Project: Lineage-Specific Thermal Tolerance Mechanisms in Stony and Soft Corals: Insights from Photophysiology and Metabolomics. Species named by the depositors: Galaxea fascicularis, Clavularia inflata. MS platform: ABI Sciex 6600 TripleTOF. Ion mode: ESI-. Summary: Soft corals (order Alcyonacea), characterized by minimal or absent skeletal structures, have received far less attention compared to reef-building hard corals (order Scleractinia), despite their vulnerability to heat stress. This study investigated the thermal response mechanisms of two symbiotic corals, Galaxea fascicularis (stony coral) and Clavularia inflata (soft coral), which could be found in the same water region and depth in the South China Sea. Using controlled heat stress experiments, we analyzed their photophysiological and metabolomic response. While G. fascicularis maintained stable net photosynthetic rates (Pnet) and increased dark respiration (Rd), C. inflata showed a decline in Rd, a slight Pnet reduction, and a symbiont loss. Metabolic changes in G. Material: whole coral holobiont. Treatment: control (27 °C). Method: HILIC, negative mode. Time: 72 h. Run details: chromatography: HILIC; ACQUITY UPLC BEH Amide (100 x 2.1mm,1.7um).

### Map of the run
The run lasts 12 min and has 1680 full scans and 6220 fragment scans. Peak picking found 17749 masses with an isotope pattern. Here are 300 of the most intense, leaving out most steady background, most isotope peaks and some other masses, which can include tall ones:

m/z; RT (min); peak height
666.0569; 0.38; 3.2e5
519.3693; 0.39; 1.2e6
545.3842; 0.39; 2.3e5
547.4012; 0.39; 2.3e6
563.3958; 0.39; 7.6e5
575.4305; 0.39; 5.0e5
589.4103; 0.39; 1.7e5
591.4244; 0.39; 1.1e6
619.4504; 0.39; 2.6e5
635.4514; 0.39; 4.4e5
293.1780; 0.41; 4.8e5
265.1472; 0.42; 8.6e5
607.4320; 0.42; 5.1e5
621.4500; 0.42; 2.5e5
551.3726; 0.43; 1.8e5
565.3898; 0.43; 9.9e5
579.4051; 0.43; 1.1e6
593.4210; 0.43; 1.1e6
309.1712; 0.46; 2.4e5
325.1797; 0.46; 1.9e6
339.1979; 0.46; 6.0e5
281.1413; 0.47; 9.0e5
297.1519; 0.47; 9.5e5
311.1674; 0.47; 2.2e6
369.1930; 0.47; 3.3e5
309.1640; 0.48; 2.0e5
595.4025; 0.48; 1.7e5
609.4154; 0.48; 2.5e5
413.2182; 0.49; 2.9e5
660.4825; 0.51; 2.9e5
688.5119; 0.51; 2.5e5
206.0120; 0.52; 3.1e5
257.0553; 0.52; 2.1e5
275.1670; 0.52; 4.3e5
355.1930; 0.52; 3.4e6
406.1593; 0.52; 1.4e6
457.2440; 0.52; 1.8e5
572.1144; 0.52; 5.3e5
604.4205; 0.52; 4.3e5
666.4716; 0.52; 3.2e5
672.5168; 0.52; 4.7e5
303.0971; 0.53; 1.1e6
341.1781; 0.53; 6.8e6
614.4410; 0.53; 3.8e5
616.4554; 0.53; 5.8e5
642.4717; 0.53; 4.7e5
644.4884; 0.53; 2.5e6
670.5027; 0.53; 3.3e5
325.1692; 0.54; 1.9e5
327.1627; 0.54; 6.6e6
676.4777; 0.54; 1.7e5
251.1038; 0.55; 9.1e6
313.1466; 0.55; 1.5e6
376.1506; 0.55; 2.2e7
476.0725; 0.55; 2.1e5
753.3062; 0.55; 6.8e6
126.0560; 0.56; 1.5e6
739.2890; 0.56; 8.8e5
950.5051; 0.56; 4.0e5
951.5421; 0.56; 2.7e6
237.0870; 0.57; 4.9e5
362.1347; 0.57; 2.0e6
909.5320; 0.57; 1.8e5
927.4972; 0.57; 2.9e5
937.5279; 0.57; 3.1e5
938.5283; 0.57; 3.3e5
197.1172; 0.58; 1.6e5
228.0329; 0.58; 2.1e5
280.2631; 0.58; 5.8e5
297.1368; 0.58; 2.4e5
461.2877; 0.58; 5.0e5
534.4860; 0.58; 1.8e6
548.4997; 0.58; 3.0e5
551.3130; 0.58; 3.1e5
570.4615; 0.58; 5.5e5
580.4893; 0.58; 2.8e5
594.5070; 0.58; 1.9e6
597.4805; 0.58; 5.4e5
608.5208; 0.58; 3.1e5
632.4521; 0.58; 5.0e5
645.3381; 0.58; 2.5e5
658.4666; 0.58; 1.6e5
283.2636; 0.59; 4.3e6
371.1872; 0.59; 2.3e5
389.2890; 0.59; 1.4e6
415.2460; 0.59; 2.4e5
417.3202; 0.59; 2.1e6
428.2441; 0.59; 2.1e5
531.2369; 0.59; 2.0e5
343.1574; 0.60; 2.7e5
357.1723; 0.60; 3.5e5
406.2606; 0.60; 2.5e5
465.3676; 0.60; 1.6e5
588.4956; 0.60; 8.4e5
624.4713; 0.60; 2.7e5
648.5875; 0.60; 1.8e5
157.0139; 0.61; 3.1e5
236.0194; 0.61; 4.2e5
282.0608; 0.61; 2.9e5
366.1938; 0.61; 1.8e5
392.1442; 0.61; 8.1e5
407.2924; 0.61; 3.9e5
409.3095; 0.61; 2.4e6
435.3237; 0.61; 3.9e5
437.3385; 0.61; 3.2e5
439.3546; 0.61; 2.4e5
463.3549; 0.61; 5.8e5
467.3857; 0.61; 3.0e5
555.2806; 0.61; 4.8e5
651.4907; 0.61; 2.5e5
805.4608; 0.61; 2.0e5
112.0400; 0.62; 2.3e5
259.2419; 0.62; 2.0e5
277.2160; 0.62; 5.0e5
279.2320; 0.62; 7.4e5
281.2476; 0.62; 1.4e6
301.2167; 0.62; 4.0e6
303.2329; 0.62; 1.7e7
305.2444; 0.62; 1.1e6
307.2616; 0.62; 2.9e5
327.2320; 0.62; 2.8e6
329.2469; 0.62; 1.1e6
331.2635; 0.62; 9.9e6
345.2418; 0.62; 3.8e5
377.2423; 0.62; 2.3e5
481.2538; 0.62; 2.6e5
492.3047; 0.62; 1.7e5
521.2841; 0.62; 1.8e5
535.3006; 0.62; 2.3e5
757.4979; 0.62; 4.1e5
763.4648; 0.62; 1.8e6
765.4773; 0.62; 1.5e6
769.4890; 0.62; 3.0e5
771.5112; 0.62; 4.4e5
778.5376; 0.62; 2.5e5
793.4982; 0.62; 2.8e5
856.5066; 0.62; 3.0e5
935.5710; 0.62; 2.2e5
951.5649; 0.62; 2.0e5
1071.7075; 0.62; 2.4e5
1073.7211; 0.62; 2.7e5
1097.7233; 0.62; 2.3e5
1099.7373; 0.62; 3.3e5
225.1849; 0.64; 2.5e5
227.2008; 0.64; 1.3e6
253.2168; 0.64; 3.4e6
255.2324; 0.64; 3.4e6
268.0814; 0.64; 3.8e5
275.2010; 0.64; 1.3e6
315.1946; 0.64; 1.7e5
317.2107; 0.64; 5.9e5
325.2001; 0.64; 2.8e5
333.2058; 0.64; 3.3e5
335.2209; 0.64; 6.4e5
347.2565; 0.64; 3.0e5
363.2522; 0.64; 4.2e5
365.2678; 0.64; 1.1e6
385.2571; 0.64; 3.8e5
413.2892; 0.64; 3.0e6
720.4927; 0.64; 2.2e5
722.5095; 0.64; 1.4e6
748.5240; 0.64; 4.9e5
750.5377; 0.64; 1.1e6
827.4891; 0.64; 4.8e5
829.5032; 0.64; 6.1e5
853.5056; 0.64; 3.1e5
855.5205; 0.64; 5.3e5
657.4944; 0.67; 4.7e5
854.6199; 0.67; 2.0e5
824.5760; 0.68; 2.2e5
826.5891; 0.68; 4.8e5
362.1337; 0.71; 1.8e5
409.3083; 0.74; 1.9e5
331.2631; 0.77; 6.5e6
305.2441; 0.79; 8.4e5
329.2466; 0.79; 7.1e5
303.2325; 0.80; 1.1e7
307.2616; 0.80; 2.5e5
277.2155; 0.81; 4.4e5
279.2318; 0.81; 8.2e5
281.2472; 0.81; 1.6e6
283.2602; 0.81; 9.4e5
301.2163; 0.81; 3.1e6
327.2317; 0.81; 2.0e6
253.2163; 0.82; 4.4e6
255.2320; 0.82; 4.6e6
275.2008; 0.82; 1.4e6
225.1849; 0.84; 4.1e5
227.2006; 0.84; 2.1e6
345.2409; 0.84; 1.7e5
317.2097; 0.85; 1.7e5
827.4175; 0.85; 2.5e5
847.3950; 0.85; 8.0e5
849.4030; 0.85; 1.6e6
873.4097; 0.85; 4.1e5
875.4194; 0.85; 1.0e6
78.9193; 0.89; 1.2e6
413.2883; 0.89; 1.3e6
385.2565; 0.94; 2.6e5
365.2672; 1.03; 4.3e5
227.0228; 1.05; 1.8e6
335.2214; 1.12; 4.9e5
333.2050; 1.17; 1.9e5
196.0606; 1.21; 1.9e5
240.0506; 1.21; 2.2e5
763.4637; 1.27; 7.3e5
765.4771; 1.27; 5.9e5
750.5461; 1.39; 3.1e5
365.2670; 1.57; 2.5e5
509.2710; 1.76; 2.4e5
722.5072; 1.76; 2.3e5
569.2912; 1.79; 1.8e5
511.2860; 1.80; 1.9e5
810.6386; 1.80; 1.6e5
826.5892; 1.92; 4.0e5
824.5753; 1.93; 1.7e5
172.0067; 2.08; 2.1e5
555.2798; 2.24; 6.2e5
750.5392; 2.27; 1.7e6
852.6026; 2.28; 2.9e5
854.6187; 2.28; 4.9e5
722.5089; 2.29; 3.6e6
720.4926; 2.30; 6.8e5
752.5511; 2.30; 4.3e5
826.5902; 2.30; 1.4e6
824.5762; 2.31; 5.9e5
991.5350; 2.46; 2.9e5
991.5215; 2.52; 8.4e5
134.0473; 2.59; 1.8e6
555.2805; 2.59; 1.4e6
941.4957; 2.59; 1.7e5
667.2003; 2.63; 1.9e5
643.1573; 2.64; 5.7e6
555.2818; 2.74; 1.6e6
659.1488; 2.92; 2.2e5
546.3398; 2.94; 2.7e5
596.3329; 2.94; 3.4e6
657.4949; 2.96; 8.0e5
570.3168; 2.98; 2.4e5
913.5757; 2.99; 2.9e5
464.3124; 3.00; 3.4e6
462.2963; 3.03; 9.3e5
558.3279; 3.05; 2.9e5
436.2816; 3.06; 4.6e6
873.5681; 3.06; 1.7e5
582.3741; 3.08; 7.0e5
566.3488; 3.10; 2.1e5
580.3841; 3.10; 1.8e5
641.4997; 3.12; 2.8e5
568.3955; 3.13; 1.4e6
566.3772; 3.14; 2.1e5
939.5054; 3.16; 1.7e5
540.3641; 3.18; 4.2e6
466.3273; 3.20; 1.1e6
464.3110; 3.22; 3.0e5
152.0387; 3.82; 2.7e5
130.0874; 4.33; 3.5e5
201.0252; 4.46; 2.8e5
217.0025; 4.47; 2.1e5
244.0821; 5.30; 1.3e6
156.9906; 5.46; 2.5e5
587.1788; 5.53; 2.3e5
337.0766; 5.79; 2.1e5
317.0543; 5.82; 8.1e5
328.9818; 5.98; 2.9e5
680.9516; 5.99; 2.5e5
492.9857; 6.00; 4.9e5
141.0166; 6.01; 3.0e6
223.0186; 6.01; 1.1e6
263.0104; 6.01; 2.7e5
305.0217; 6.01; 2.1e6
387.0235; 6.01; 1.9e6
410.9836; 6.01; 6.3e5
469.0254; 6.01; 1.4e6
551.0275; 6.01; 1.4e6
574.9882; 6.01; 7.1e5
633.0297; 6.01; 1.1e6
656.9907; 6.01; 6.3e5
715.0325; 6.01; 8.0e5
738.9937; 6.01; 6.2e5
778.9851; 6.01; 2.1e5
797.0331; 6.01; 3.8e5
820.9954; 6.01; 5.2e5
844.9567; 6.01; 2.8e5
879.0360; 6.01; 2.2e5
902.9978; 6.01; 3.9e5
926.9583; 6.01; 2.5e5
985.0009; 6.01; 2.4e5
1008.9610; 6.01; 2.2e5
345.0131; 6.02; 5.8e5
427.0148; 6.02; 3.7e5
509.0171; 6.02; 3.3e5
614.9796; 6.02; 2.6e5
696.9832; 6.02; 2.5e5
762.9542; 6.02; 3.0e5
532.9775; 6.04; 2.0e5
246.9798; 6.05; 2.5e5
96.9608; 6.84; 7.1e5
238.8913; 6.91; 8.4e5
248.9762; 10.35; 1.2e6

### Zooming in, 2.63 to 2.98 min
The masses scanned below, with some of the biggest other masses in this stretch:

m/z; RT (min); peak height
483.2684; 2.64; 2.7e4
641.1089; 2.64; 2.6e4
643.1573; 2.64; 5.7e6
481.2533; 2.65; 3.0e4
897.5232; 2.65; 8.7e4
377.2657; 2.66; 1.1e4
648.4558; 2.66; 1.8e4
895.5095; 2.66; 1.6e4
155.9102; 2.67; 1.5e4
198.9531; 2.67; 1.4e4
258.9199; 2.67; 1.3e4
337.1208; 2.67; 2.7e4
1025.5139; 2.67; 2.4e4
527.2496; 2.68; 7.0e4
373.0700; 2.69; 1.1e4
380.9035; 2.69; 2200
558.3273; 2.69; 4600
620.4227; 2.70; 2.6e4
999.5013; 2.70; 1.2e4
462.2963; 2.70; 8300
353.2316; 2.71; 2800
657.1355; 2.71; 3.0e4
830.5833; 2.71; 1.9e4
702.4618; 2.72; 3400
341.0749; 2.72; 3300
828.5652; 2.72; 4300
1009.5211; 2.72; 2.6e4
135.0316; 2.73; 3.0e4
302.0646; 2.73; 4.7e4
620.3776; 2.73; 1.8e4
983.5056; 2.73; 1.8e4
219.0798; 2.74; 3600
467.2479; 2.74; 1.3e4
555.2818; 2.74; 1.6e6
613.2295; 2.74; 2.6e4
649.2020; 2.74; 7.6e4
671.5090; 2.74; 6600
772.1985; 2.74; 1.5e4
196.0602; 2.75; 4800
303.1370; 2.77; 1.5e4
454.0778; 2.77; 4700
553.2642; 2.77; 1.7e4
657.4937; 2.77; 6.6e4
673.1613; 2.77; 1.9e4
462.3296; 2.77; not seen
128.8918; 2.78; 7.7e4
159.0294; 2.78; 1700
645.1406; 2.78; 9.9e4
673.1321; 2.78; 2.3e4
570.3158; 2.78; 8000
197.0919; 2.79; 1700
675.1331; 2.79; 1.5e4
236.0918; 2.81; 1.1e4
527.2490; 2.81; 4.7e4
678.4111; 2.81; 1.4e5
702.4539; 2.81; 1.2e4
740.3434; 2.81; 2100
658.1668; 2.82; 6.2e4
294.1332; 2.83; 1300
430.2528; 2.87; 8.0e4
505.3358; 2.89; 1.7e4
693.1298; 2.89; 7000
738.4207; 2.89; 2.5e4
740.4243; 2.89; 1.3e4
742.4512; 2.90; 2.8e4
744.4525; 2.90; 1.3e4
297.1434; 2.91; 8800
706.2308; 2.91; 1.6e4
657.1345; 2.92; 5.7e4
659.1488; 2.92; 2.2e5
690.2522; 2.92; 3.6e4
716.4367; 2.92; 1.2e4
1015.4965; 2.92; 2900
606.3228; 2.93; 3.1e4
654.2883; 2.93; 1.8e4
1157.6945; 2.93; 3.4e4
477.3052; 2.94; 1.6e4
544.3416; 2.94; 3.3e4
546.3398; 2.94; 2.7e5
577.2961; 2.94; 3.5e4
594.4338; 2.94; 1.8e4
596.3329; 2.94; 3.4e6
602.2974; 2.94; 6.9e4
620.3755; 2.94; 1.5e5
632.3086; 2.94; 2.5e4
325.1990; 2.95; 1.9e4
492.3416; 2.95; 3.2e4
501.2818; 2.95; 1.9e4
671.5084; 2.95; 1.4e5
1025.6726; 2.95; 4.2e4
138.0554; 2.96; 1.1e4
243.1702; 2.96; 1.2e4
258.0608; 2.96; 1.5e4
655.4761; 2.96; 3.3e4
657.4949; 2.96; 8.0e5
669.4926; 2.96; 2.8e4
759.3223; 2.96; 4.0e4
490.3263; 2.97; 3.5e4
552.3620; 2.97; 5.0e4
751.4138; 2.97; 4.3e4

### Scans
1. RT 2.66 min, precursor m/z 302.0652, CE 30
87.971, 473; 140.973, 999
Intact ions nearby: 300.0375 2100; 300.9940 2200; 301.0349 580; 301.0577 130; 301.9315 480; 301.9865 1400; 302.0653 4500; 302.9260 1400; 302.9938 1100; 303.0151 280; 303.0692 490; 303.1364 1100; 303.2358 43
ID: Likely formula C10H13N5O4 ([M+Cl]-, ion C10H13ClN5O4-). This ion alone may not settle the call.

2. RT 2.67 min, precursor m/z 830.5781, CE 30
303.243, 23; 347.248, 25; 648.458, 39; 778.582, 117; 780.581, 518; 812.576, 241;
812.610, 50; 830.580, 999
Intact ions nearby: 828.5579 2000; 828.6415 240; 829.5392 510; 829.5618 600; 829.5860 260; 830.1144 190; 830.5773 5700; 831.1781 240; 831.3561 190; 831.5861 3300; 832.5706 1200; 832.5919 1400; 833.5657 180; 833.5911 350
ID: Best ion formula, uncertain: C45H83NO10P-. What was isolated is the M+2 isotope of that ion.

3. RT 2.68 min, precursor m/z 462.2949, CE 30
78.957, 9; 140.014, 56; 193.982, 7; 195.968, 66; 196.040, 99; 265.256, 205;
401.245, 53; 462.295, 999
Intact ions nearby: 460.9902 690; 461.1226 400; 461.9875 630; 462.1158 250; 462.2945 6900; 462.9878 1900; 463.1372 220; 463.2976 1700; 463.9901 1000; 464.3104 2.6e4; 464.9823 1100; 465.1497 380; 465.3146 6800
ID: Likely formula C23H46NO6P ([M-H]-, ion C23H45NO6P-).
Peak formulas, by exact mass: 462.295 precursor | 401.245 C21H38O5P- loss of C2H7NO | 265.256 C18H33O- loss of C5H12NO5P

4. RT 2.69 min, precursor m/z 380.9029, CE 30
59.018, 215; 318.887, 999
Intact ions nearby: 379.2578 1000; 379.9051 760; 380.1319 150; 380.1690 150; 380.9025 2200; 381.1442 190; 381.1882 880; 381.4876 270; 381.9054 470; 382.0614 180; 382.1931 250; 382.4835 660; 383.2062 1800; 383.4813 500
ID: Likely inorganic or metal-containing ion. A better scan would help confirm this.

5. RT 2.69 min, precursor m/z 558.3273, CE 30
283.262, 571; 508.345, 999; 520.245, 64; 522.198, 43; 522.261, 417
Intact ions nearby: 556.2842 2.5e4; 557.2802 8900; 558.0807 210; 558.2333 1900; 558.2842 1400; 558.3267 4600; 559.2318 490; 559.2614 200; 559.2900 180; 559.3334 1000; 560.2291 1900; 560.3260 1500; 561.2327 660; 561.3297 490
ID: Best ion formula, uncertain: C26H54ClNO7P-.

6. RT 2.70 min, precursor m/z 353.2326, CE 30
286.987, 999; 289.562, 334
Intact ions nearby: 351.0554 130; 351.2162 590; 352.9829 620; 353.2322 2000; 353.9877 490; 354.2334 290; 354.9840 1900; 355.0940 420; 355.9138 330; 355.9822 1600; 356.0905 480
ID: Best ion formula, uncertain: C20H33O5-. A better scan would help confirm this. Much of the strong signal is not assigned to this ion.

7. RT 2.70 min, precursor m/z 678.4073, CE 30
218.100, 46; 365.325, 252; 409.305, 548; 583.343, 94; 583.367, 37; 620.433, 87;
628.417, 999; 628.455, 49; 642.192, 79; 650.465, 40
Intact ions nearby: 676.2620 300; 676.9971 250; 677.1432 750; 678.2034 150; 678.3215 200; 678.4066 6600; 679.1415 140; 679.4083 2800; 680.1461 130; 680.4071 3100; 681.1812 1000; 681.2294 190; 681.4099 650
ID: Tentatively CCC=CCC=CCC=CCC=CCC=CCC=CCC=CCCCCCC(=O)OCC(O)COC(OCC[N+](C)(C)C)C(=O)[O-] or a related isomer (C38H61NO7, [M+Cl]-).
Peak formulas, by exact mass: 583.343 C32H52ClO7- loss of C6H9N | 409.305 C22H46ClO4- | 218.100 C9H16NO5-

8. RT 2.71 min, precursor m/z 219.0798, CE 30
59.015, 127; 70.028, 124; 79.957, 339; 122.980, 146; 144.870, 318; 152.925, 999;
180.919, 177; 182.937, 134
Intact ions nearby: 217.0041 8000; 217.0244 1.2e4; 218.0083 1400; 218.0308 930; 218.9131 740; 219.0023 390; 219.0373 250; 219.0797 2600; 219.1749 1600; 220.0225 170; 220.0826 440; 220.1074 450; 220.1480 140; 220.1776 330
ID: Fragments with one fitting formula: 70.028 C3H4NO-, 59.015 C2H3O2-. The spectrum may be mixed.

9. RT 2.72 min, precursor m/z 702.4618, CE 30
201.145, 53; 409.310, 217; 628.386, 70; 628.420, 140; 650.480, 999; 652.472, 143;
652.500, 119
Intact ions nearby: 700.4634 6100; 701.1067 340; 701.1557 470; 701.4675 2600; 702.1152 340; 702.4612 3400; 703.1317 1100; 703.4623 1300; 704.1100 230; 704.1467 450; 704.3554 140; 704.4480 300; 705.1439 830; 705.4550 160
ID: Best ion formula, uncertain: C40H64NO9-. A better scan would help confirm this. Much of the strong signal is not assigned to this ion.

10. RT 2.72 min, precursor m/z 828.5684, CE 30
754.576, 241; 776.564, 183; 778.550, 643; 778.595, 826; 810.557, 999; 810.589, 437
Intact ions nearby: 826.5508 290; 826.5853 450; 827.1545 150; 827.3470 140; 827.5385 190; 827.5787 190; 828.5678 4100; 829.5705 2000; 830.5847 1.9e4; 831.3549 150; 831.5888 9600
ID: Best ion formula, uncertain: C45H83NO10P-. A better scan would help confirm this.

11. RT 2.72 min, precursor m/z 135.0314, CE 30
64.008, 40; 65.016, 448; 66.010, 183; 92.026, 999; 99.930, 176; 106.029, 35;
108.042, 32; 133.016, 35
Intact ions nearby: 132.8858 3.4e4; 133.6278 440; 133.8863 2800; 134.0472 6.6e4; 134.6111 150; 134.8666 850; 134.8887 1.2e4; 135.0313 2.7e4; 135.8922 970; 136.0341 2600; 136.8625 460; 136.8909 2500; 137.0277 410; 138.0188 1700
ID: Composition C5H3N4O-; not identified further. A better scan would help confirm this.
Peak formulas, by exact mass: 92.026 C4H2N3- loss of HNCO | 65.016 C3HN2- loss of C2H2N2O

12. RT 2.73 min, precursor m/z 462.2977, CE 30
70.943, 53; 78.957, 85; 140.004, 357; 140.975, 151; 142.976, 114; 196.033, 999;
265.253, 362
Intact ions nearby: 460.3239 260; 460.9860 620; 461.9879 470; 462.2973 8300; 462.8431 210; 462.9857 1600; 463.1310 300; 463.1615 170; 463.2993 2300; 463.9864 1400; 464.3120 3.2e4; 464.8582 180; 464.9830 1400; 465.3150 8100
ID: Tentative formulas, best first: C23H45NO6P-, score 0.59. If right, neutral C23H46NO6P, [M-H]-. If C23H45NO6P-: fragments: 265.253 C18H33O-, 142.976 CH4O6P-.

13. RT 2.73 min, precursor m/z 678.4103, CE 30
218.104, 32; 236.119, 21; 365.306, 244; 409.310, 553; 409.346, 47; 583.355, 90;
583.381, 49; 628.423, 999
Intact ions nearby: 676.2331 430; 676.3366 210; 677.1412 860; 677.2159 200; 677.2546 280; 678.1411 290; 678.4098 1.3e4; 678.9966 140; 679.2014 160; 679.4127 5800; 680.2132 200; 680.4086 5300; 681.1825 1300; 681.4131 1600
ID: Tentatively CCC=CCC=CCC=CCC=CCC=CCC=CCC=CCCCCCC(=O)OCC(O)COC(OCC[N+](C)(C)C)C(=O)[O-] or a related isomer (C38H61NO7, [M+Cl]-).
Peak formulas, by exact mass: 628.423 C37H58NO7- loss of CH3Cl | 583.381 C33H56ClO6- loss of C5H5NO | 583.355 C36H52ClO4- | 409.346 C29H45O- | 365.306 C23H41O3-

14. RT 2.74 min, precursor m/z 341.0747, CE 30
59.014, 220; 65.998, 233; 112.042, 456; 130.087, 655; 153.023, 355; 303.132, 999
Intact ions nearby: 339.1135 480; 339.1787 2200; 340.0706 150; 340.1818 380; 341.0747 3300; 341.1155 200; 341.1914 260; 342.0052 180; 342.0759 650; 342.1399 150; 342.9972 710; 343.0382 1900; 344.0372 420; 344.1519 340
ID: Fragments with one fitting formula: 112.042 C5H6NO2-, 59.014 C2H3O2-.

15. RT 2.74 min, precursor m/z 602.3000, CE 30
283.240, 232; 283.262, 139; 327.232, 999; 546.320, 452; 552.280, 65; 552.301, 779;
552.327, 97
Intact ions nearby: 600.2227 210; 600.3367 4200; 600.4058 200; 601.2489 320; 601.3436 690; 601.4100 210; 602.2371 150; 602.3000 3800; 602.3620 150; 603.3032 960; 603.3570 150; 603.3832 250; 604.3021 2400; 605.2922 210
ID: Tentatively the lipid LPC 22:6 (C30H50NO7P, [M+Cl]-).
Peak formulas, by exact mass: 552.280 C26H48ClNO7P- loss of C4H2 | 283.262 C18H35O2- | 283.240 C21H31-

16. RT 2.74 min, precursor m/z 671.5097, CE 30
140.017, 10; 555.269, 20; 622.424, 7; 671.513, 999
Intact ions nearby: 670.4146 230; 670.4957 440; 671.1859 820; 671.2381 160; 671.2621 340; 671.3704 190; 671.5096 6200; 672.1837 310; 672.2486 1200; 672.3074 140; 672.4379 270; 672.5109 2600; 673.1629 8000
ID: Best ion formula, uncertain: C37H72N2O6P-.

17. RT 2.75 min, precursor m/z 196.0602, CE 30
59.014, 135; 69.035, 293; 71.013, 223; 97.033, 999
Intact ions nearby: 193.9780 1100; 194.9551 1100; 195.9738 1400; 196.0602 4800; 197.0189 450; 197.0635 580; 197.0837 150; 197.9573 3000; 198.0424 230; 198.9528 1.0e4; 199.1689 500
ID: Composition C9H10NO4-; not identified further. Much of the strong signal is not assigned to this ion.

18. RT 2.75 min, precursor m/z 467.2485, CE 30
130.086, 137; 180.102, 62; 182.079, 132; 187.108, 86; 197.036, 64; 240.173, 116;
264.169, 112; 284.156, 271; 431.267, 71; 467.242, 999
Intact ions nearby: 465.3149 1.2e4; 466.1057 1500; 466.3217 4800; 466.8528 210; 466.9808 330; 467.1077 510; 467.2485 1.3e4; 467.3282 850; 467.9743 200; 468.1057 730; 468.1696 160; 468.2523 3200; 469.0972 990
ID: Mass differences fit C8H13NO5 to 264.169. Tentative formulas, best first: C22H35N4O7-, score 0.17.

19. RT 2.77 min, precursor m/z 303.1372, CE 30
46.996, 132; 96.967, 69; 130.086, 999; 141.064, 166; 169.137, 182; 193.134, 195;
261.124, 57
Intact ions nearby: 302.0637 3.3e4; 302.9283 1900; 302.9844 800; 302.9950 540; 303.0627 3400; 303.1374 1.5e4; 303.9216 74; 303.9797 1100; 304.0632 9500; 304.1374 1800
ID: Likely formula C13H24N2O4S ([M-H]-, ion C13H23N2O4S-). A better scan would help confirm this.
Chance of each structure for C13H24N2O4S [M-H]-: N-acetyl-methionyl-isoleucine, CCC(C)C(NC(=O)C(CCSC)NC(C)=O)C(=O)O, p=14% | N-acetyl-methionyl-leucine, CSCCC(NC(C)=O)C(=O)NC(CC(C)C)C(=O)O, p=10% | something else, p=76%
Peak formulas, by exact mass: 261.124 C11H21N2O3S- loss of C2H2O | 193.134 C11H17N2O- loss of C2H6O3S | 130.086 C6H12NO2- loss of C7H11NO2S | 46.996 CH3S-

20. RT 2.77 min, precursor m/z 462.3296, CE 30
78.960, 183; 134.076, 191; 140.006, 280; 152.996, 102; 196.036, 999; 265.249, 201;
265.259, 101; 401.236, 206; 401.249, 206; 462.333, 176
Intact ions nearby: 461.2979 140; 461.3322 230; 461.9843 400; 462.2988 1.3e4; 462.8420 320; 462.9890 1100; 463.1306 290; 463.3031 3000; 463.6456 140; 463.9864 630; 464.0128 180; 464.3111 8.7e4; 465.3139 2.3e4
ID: Best ion formula, uncertain: C24H49NO5P-. This ion alone may not settle the call.
Peak formulas, by exact mass: 462.333 precursor | 196.036 C5H11NO5P- | 152.996 C3H6O5P- | 78.960 O3P-

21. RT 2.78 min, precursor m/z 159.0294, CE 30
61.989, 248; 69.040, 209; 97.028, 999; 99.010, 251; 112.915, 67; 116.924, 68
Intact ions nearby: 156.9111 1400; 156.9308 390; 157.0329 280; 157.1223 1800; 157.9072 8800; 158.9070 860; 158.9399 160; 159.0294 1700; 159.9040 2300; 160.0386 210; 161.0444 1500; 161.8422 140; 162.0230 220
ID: Composition C6H7O5-; not identified further.
Peak formulas, by exact mass: 99.010 C4H3O3- loss of C2H4O2 | 97.028 C5H5O2- loss of CH2O3

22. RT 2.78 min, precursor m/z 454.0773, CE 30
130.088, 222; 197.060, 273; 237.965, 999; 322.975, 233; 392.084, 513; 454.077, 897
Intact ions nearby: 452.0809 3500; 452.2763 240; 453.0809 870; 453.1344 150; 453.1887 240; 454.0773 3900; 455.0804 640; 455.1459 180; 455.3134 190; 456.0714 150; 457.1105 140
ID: Tentative formulas, best first: C19H20NO10S-, score 0.57. If right, neutral C19H21NO10S, [M-H]-. If C19H20NO10S-: fragments: 392.084 C18H18NO7S-, 237.965 C5H4NO8S-, 197.060 C13H9O2-, 130.088 C6H12NO2-.

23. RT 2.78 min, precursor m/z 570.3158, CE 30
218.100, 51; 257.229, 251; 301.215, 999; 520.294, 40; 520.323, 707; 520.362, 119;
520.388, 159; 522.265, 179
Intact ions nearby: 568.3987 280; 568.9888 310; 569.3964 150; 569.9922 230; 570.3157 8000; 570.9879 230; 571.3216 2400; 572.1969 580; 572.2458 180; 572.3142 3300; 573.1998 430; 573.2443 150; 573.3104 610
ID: Tentative formulas, best first: C29H49NO8P-, score 0.37; C30H49ClNO7-, score 0.08.

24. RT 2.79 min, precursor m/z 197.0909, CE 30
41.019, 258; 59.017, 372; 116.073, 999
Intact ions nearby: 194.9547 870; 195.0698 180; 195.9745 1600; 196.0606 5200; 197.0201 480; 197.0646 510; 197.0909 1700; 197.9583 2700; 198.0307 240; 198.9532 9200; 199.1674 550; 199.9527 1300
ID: Best ion formula, uncertain: C9H13N2O3-. A better scan would help confirm this.
Peak formulas, by exact mass: 116.073 C5H10NO2- loss of C4H3NO

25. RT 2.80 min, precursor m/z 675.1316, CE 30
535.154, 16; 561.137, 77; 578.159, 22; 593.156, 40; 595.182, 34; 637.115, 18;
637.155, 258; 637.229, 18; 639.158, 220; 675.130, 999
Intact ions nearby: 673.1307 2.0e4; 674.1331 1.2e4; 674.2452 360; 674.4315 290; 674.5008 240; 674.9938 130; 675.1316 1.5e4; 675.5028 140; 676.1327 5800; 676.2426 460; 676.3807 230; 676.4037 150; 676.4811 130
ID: Mass differences fit HCl to 639.158, SO3 to 595.182.

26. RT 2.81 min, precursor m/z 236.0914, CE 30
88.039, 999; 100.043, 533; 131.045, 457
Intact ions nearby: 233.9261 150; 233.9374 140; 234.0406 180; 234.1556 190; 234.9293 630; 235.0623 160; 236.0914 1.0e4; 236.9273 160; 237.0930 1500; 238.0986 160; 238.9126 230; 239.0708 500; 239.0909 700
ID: Likely formula C12H15NO4 ([M-H]-, ion C12H14NO4-).
Peak formulas, by exact mass: 88.039 C3H6NO2- loss of C9H8O2

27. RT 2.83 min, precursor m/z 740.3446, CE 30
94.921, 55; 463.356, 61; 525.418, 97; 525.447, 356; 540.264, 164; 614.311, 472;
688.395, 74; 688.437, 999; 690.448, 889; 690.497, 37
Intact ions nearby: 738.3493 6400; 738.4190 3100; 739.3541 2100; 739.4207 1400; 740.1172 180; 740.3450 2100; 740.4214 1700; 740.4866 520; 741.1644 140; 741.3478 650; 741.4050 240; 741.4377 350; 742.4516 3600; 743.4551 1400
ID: Best ion formula, uncertain: C34H54F3NO11P-. This ion alone may not settle the call. Much of the strong signal is not assigned to this ion. The spectrum may be mixed.

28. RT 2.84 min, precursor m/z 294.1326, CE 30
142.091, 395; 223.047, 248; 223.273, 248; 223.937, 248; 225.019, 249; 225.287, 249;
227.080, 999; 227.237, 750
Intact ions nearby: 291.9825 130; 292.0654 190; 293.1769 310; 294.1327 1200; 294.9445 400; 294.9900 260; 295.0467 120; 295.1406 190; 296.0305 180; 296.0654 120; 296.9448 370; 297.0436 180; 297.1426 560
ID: Tentatively Boc-Ser(Bzl)-OH, CC(C)(C)OC(=O)NC(COCc1ccccc1)C(=O)O (C15H21NO5, [M-H]-). Much of the strong signal is not assigned to this ion.

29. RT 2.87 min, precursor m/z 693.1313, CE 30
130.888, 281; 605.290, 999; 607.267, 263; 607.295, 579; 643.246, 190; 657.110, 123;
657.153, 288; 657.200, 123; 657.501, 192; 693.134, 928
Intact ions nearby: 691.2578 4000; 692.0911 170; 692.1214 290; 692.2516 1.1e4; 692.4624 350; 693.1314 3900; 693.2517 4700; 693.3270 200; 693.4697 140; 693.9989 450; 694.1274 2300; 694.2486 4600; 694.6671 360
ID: No confident match or formula. The spectrum may be mixed.

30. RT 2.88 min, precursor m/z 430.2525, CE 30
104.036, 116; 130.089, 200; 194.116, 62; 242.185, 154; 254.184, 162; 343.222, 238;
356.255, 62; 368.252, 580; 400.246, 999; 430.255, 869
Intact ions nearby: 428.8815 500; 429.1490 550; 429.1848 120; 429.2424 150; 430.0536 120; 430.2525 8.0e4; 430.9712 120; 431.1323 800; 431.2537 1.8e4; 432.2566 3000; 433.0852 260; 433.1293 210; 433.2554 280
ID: Mass differences fit CH2O to 400.246. Fragments with one fitting formula: 130.089 C6H12NO2-.

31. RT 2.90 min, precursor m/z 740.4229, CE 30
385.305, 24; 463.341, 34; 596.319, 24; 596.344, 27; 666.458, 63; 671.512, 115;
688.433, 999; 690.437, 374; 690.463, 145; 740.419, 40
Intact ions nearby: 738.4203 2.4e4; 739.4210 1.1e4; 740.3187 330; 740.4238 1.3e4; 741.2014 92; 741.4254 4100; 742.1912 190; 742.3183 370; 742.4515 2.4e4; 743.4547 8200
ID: Best ion formula, uncertain: C40H66ClNO7P-. What was isolated is the M+2 isotope of that ion.

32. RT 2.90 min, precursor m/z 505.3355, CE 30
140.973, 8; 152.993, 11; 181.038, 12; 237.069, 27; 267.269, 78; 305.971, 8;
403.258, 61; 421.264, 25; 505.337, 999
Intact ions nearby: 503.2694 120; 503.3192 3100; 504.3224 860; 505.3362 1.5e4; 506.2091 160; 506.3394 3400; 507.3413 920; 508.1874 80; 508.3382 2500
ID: Tentative formulas, best first: C27H45N4O5-, score 0.11.

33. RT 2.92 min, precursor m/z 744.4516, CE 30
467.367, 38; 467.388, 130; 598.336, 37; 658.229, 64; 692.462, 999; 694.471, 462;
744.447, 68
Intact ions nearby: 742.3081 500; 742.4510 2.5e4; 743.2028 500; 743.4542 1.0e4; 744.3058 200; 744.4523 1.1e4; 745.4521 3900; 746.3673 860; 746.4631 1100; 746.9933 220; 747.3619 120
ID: Tentative formulas, best first: C42H67NO8P-, score 0.11.

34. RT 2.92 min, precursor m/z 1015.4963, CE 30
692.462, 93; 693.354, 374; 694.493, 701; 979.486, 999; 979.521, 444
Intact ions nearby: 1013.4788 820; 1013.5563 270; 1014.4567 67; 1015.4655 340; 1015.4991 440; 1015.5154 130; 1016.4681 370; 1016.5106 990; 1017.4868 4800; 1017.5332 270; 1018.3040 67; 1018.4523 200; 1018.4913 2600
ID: Mass differences fit HCl to 979.521, 2 H2O to 979.486. The spectrum may be mixed.

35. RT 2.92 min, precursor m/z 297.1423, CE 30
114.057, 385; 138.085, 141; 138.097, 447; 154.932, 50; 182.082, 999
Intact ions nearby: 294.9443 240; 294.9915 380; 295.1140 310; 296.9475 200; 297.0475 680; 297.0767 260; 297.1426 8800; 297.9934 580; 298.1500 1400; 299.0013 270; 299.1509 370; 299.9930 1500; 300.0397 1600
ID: Best ion formula, uncertain: C14H21N2O5-.
Peak formulas, by exact mass: 182.082 C9H12NO3- loss of C5H9NO2 | 114.057 C5H8NO2- loss of C9H13NO3

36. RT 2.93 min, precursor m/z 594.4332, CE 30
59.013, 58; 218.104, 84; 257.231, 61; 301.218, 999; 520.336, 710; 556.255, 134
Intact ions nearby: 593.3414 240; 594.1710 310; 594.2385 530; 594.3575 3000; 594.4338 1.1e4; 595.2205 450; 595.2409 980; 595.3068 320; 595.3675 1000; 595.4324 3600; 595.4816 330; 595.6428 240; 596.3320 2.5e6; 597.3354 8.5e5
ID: Tentative formulas, best first: C34H60NO7-, score 0.69. If right, neutral C34H61NO7, [M-H]-. If C34H60NO7-: assigned ions: 301.218 C20H29O2-, 218.104 C9H16NO5-, 59.013 C2H3O2-.

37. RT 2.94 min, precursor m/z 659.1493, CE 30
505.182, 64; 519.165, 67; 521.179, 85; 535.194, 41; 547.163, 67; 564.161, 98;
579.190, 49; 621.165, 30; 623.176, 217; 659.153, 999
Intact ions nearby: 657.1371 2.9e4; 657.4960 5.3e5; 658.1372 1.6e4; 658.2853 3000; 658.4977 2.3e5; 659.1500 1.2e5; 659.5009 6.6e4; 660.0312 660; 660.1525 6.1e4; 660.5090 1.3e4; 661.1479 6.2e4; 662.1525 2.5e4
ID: Mass differences fit HCl to 623.176. Tentative formulas, best first: C32H32ClO13-, score 0.14.

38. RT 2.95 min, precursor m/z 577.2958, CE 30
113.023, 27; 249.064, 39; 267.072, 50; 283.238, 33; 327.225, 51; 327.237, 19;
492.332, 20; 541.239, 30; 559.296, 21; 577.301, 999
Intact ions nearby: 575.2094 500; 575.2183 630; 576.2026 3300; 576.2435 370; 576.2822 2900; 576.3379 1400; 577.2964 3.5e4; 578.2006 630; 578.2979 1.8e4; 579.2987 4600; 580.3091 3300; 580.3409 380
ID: No confident match or formula.

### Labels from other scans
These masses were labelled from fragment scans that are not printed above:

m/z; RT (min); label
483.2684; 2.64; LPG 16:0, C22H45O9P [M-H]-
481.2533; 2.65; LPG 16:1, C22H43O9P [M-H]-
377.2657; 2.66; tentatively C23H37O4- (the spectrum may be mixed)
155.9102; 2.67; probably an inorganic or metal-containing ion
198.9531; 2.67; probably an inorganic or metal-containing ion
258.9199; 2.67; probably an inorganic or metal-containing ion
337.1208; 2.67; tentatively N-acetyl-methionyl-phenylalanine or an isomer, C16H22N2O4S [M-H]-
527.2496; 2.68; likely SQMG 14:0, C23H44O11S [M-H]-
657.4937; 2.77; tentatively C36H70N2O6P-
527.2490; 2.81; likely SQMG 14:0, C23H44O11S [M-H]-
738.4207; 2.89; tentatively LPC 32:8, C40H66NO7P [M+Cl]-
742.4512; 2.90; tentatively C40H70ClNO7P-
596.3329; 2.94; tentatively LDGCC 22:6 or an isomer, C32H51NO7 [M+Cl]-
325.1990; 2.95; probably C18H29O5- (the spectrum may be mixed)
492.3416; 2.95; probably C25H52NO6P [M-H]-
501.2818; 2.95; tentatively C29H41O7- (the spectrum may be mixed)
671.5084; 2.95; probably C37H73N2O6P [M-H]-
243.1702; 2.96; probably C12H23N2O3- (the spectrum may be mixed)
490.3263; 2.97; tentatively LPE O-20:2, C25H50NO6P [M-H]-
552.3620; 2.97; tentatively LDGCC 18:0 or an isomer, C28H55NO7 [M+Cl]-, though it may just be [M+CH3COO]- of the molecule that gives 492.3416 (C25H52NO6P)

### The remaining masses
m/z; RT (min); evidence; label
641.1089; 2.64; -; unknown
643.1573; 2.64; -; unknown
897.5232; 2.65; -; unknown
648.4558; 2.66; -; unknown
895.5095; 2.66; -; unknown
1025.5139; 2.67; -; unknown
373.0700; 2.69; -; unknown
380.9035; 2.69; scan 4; probably an inorganic or metal-containing ion
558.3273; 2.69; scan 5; tentatively C26H54ClNO7P-
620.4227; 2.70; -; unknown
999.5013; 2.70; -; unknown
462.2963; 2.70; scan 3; probably C23H46NO6P [M-H]-
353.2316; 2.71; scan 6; tentatively C20H33O5- (the spectrum may be mixed)
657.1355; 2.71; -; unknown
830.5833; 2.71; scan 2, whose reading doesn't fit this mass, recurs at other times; unknown (perhaps background, or a peak's tail)
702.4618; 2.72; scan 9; tentatively C40H64NO9- (the spectrum may be mixed)
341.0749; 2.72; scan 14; unknown
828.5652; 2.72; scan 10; tentatively C45H83NO10P-
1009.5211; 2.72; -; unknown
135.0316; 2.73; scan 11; probably C5H3N4O-
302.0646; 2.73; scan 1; probably C10H13N5O4 [M+Cl]-
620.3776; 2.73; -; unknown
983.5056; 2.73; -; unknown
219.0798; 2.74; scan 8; unknown
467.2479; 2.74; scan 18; unknown
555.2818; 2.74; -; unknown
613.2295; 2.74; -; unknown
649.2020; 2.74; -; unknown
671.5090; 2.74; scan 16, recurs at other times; tentatively C37H72N2O6P- (perhaps background, or a peak's tail)
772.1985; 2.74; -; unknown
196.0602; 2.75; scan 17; probably C9H10NO4- (the spectrum may be mixed)
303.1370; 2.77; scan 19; probably C13H24N2O4S [M-H]-
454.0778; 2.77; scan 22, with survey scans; probably an isotope peak of 452.0804
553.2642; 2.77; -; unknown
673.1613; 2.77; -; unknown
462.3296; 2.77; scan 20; tentatively C24H49NO5P- (not in the survey scan, so doubtful)
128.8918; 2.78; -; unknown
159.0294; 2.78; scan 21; C6H7O5-
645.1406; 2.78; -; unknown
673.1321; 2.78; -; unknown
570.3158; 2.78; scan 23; unknown
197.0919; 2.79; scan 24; tentatively C9H13N2O3-
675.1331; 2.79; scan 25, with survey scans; probably an isotope peak of 673.1321
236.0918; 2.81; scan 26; probably C12H15NO4 [M-H]-
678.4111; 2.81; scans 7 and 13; tentatively CCC=CCC=CCC=CCC=CCC=CCC=CCC=CCCCCCC(=O)OCC(O)COC(OCC[N+](C)(C)C)C(=O)[O-] or an isomer, C38H61NO7 [M+Cl]-
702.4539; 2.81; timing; probably [M+CH3COO]- of the molecule that gives 678.4111 (C38H61NO7)
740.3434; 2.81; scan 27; tentatively C34H54F3NO11P- (the spectrum may be mixed)
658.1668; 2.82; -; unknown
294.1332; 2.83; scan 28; tentatively Boc-Ser(Bzl)-OH, C15H21NO5 [M-H]- (the spectrum may be mixed)
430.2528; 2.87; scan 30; unknown
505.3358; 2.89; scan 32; unknown
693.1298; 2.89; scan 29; unknown
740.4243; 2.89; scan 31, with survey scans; probably an isotope peak of 738.4207
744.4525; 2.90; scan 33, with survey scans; probably an isotope peak of 742.4512
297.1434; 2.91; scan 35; tentatively C14H21N2O5-
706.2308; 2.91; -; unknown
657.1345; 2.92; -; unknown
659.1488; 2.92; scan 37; unknown
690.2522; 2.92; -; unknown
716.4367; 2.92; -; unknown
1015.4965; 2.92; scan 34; unknown
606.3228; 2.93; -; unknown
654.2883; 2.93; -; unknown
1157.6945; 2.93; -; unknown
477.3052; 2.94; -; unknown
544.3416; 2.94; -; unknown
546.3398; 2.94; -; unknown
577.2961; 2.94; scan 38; unknown
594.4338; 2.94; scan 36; unknown
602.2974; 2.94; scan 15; tentatively LPC 22:6, C30H50NO7P [M+Cl]-
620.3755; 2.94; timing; probably [M+CH3COO]- of the molecule that gives 596.3329 (tentatively LDGCC 22:6 or an isomer)
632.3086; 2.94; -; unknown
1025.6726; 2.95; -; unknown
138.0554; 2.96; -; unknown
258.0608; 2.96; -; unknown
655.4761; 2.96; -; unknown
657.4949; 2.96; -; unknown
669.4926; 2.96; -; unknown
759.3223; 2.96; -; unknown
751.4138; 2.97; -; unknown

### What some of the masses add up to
- At 2.81 min, 2 masses probably come from one molecule, tentatively CCC=CCC=CCC=CCC=CCC=CCC=CCC=CCCCCCC(=O)OCC(O)COC(OCC[N+](C)(C)C)C(=O)[O-] or an isomer (C38H61NO7): 678.4111 [M+Cl]- and 702.4539 [M+CH3COO]-.
- At 2.94 min, 2 masses probably come from one molecule, tentatively LDGCC 22:6 or an isomer (C32H51NO7): 596.3329 [M+Cl]- and 620.3755 [M+CH3COO]-.